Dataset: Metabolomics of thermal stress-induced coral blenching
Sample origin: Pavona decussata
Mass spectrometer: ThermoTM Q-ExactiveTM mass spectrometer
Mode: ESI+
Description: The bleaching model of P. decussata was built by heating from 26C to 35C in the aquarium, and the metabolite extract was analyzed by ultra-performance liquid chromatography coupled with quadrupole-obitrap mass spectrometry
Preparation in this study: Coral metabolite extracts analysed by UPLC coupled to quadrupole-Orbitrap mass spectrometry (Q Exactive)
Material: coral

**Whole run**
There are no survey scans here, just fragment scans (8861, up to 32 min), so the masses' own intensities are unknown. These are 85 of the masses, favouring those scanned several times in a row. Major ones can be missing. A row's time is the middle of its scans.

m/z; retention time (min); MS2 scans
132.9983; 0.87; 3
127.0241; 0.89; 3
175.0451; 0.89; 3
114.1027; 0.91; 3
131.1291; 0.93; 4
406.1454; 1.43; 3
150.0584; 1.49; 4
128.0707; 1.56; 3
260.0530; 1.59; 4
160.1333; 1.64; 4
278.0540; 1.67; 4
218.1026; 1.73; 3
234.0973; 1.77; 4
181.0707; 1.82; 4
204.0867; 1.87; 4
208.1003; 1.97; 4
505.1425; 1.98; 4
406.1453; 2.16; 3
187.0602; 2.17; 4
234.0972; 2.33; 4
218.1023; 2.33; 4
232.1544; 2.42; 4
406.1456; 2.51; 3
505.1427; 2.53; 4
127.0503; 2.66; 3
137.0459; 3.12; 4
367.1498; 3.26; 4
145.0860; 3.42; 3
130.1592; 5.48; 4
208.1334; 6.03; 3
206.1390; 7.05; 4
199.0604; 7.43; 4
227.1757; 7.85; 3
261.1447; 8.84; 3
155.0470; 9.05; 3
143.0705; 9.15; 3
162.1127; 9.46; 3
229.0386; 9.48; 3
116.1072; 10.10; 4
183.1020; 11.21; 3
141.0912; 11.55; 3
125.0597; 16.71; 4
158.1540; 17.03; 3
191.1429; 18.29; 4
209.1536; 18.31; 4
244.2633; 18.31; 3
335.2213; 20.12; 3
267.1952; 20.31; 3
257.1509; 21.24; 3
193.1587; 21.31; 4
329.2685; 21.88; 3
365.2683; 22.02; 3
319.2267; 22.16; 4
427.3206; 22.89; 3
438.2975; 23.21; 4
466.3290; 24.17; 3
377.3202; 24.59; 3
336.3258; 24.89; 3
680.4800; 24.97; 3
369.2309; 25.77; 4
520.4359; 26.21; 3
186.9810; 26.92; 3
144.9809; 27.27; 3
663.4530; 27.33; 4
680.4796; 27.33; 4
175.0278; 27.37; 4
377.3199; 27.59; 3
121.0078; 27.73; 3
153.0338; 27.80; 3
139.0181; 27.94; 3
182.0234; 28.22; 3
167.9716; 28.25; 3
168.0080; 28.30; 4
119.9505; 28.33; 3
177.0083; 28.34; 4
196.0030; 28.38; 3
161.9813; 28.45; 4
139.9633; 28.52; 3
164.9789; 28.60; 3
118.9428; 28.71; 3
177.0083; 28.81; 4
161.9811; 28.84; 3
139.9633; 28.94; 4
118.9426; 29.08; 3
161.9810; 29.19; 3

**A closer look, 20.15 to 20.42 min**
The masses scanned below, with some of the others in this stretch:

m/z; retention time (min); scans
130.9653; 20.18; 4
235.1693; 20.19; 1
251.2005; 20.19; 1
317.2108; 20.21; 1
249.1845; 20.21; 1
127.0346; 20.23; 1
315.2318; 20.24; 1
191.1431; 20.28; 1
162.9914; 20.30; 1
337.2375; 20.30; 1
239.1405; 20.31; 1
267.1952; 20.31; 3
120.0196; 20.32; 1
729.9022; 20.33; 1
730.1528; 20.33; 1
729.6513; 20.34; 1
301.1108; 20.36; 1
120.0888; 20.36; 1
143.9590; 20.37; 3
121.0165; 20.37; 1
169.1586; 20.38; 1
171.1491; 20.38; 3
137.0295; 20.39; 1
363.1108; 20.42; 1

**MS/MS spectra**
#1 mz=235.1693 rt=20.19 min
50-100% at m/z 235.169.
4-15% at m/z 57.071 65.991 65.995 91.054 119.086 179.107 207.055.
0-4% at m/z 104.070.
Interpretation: C15H23O2+; most likely C15H22O2 as [M+H]+. No structure assigned. (p = 0.77).
Peak formulas, by exact mass:
57.071: C4H9+
91.054: C7H7+
119.086: C9H11+
179.107: C11H15O2+ loss of C4H8
235.169: C15H23O2+ (precursor)

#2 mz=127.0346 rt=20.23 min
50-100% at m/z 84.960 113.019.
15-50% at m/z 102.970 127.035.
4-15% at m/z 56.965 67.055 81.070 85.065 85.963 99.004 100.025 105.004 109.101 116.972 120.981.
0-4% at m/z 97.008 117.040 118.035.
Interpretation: Mass differences fit C2H4 to 99.004.

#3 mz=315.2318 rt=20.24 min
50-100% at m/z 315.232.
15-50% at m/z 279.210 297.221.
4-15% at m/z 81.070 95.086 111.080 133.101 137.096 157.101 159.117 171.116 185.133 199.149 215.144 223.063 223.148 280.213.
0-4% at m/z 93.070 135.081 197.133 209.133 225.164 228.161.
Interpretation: C21H31O2+; most likely C21H30O2 as [M+H]+. No structure assigned. (p = 0.76).
Ranked candidates for C21H30O2 [M+H]+:
7-Dehydropregnenolone, CC(=O)C1CCC2C3=CC=C4CC(O)CCC4(C)C3CCC12C 28%
something else 72%
Peak formulas, by exact mass:
81.070: C6H9+
93.070: C7H9+
95.086: C7H11+
111.080: C7H11O+
133.101: C10H13+
135.081: C9H11O+
137.096: C9H13O+
157.101: C12H13+
159.117: C12H15+
171.116: C13H15+
185.133: C14H17+
197.133: C15H17+
199.149: C15H19+
215.144: C15H19O+
225.164: C17H21+ loss of C4H10O2
297.221: C21H29O+ loss of H2O
315.232: C21H31O2+ (precursor)

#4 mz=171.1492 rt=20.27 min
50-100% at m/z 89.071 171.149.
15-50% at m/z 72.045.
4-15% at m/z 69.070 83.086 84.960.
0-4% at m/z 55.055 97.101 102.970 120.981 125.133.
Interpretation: Tentatively 3-Cyclohexyl-1,1-dimethylurea, CN(C)C(=O)NC1CCCCC1 (C9H18N2O, [M+H]+). (p = 0.62).
Ranked candidates for C9H18N2O [M+H]+:
3-Cyclohexyl-1,1-dimethylurea, CN(C)C(=O)NC1CCCCC1 62%
something else 38%
Peak formulas, by exact mass:
69.070: C5H9+
72.045: C3H6NO+ loss of C6H13N
83.086: C6H11+ loss of C3H8N2O
89.071: C3H9N2O+ loss of C6H10
171.149: C9H19N2O+ (precursor)

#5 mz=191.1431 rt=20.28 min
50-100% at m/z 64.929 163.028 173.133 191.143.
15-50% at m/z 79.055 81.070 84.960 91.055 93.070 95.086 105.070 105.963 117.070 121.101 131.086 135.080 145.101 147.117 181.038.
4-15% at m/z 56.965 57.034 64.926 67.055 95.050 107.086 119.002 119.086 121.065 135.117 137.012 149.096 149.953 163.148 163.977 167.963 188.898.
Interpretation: Composition C13H19O+; not identified further. (p = 1.00).
Ranked candidates for C13H18O [M+H]+:
4-[(E)-but-2-enylidene]-3,5,5-trimethylcyclohex-2-en-1-one, CC=CC=C1C(C)=CC(=O)CC1(C)C 25%
5-hexa-1,5-dien-2-yl-2-methylcyclohex-2-en-1-one, C=CCCC(=C)C1CC=C(C)C(=O)C1 15%
4-but-3-enylidene-3,5,5-trimethylcyclohex-2-en-1-one, C=CCC=C1C(C)=CC(=O)CC1(C)C 7%
1-(6,6-dimethyl-2-bicyclo[3.1.0]hex-2-enyl)pent-4-en-1-one, C=CCCC(=O)C1=CCC2C1C2(C)C 5%
something else 48%
Peak formulas, by exact mass:
57.034: C3H5O+
67.055: C5H7+
79.055: C6H7+
81.070: C6H9+
91.055: C7H7+
93.070: C7H9+ loss of C6H10O
95.050: C6H7O+ loss of C7H12
95.086: C7H11+ loss of C6H8O
105.070: C8H9+ loss of C5H10O
107.086: C8H11+ loss of C5H8O
117.070: C9H9+ loss of C4H10O
119.086: C9H11+ loss of C4H8O
121.065: C8H9O+ loss of C5H10
121.101: C9H13+ loss of C4H6O
131.086: C10H11+ loss of C3H8O
135.080: C9H11O+ loss of C4H8
135.117: C10H15+ loss of C3H4O
145.101: C11H13+ loss of C2H6O
147.117: C11H15+ loss of C2H4O
149.096: C10H13O+ loss of C3H6
163.148: C12H19+ loss of CO
173.133: C13H17+ loss of H2O
191.143: C13H19O+ (precursor)

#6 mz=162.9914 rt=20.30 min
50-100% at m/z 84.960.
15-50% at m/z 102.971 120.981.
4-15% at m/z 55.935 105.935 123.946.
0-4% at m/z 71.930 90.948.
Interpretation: Reads as inorganic or metal-containing ion. (p = 0.80)

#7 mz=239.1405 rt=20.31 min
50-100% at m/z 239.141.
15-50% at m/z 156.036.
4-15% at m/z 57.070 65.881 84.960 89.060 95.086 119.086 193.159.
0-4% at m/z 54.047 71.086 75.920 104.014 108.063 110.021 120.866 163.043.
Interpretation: Fragments with one fitting formula: 119.086 C9H11+, 95.086 C7H11+, 89.060 C4H9O2+, 71.086 C5H11+, 57.070 C4H9+.

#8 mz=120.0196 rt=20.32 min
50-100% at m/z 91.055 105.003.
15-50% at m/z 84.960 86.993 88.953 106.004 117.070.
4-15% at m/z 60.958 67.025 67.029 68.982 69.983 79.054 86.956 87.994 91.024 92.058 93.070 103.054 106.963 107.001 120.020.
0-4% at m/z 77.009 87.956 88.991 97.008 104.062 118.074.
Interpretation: Unassigned.

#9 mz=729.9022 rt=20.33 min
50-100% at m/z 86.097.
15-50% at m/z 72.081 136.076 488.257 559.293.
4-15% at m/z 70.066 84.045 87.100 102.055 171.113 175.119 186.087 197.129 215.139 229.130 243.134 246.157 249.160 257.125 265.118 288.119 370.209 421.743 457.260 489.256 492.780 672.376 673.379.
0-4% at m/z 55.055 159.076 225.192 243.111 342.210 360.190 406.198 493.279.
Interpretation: Fragments with one fitting formula: 171.113 C8H15N2O2+, 136.076 C8H10NO+, 102.055 C4H8NO2+, 86.097 C5H12N+, 84.045 C4H6NO+, 72.081 C4H10N+.

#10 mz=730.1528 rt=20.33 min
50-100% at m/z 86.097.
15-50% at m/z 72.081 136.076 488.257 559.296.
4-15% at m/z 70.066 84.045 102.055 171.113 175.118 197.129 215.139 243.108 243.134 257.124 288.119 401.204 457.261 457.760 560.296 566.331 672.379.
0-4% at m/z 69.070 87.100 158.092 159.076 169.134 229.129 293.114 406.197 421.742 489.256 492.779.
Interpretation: Fragments with one fitting formula: 136.076 C8H10NO+, 102.055 C4H8NO2+, 86.097 C5H12N+, 72.081 C4H10N+, 70.066 C4H8N+.

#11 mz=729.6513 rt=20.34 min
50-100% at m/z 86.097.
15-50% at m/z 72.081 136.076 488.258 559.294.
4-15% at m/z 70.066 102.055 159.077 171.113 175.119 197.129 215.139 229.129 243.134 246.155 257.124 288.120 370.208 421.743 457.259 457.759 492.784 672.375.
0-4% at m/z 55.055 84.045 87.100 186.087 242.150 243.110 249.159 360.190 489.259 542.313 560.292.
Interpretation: Fragments with one fitting formula: 159.077 C6H11N2O3+, 136.076 C8H10NO+, 102.055 C4H8NO2+, 86.097 C5H12N+, 72.081 C4H10N+. Ranked ion formulas (unconfirmed): C46H85N2O4+ 0.16.

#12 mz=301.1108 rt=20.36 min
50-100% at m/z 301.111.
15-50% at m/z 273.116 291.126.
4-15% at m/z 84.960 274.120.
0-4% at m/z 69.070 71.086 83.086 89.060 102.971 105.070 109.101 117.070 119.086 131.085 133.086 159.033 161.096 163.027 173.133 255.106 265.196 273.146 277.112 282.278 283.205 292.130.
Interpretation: Mass differences fit CO to 273.116. Fragments with one fitting formula: 173.133 C13H17+, 119.086 C9H11+.

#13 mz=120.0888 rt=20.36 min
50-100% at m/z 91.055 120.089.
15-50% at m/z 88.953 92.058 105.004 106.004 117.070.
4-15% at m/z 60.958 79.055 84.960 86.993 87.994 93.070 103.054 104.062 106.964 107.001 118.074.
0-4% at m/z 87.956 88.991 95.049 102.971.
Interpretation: Not annotated.

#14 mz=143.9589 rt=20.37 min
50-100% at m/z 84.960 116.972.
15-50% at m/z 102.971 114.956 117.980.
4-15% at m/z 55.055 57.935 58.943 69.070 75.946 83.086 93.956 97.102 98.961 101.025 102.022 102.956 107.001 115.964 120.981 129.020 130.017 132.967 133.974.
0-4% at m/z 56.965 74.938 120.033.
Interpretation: Reads as inorganic or metal-containing ion. (p = 0.80)

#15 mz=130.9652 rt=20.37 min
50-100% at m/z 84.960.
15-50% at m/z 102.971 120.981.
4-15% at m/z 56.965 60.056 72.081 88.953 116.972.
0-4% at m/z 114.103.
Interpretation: Reads as inorganic or metal-containing ion. (p = 0.80)

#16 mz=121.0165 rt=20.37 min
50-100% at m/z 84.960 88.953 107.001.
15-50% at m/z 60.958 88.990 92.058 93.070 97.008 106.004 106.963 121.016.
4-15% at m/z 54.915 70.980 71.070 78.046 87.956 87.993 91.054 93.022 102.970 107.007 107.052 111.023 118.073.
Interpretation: Mass differences fit CH4O to 88.990.

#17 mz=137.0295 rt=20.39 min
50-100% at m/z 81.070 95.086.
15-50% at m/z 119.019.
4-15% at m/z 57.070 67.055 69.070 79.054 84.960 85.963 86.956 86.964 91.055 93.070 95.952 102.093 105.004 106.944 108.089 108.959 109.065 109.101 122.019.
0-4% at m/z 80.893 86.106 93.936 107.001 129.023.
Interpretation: Mass differences fit H2O to 119.019. Fragments with one fitting formula: 91.055 C7H7+.

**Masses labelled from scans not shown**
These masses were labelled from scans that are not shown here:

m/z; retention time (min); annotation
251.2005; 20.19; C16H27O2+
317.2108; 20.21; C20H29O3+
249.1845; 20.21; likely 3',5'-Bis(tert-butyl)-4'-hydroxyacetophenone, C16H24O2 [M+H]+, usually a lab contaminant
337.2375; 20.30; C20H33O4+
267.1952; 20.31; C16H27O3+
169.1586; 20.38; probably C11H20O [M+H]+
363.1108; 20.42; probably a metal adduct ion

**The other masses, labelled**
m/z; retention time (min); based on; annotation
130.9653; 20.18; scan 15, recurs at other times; probably an inorganic or metal-containing ion (perhaps background, or a peak's tail)
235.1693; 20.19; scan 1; probably C15H22O2 [M+H]+
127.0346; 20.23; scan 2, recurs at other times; not assigned (perhaps background, or a peak's tail)
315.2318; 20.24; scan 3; probably C21H30O2 [M+H]+
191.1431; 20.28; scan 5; C13H19O+
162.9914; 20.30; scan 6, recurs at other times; probably an inorganic or metal-containing ion (perhaps background, or a peak's tail)
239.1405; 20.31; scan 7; not assigned
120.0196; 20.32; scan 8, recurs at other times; not assigned (perhaps background, or a peak's tail)
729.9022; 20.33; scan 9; not assigned
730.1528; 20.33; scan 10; not assigned
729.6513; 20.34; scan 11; not assigned
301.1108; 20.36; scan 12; not assigned
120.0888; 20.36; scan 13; not assigned
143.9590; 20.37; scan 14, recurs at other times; probably an inorganic or metal-containing ion (perhaps background, or a peak's tail)
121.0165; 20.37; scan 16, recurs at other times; not assigned (perhaps background, or a peak's tail)
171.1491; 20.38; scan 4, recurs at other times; tentatively 3-Cyclohexyl-1,1-dimethylurea, C9H18N2O [M+H]+ (perhaps background, or a peak's tail)
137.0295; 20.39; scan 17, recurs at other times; not assigned (perhaps background, or a peak's tail)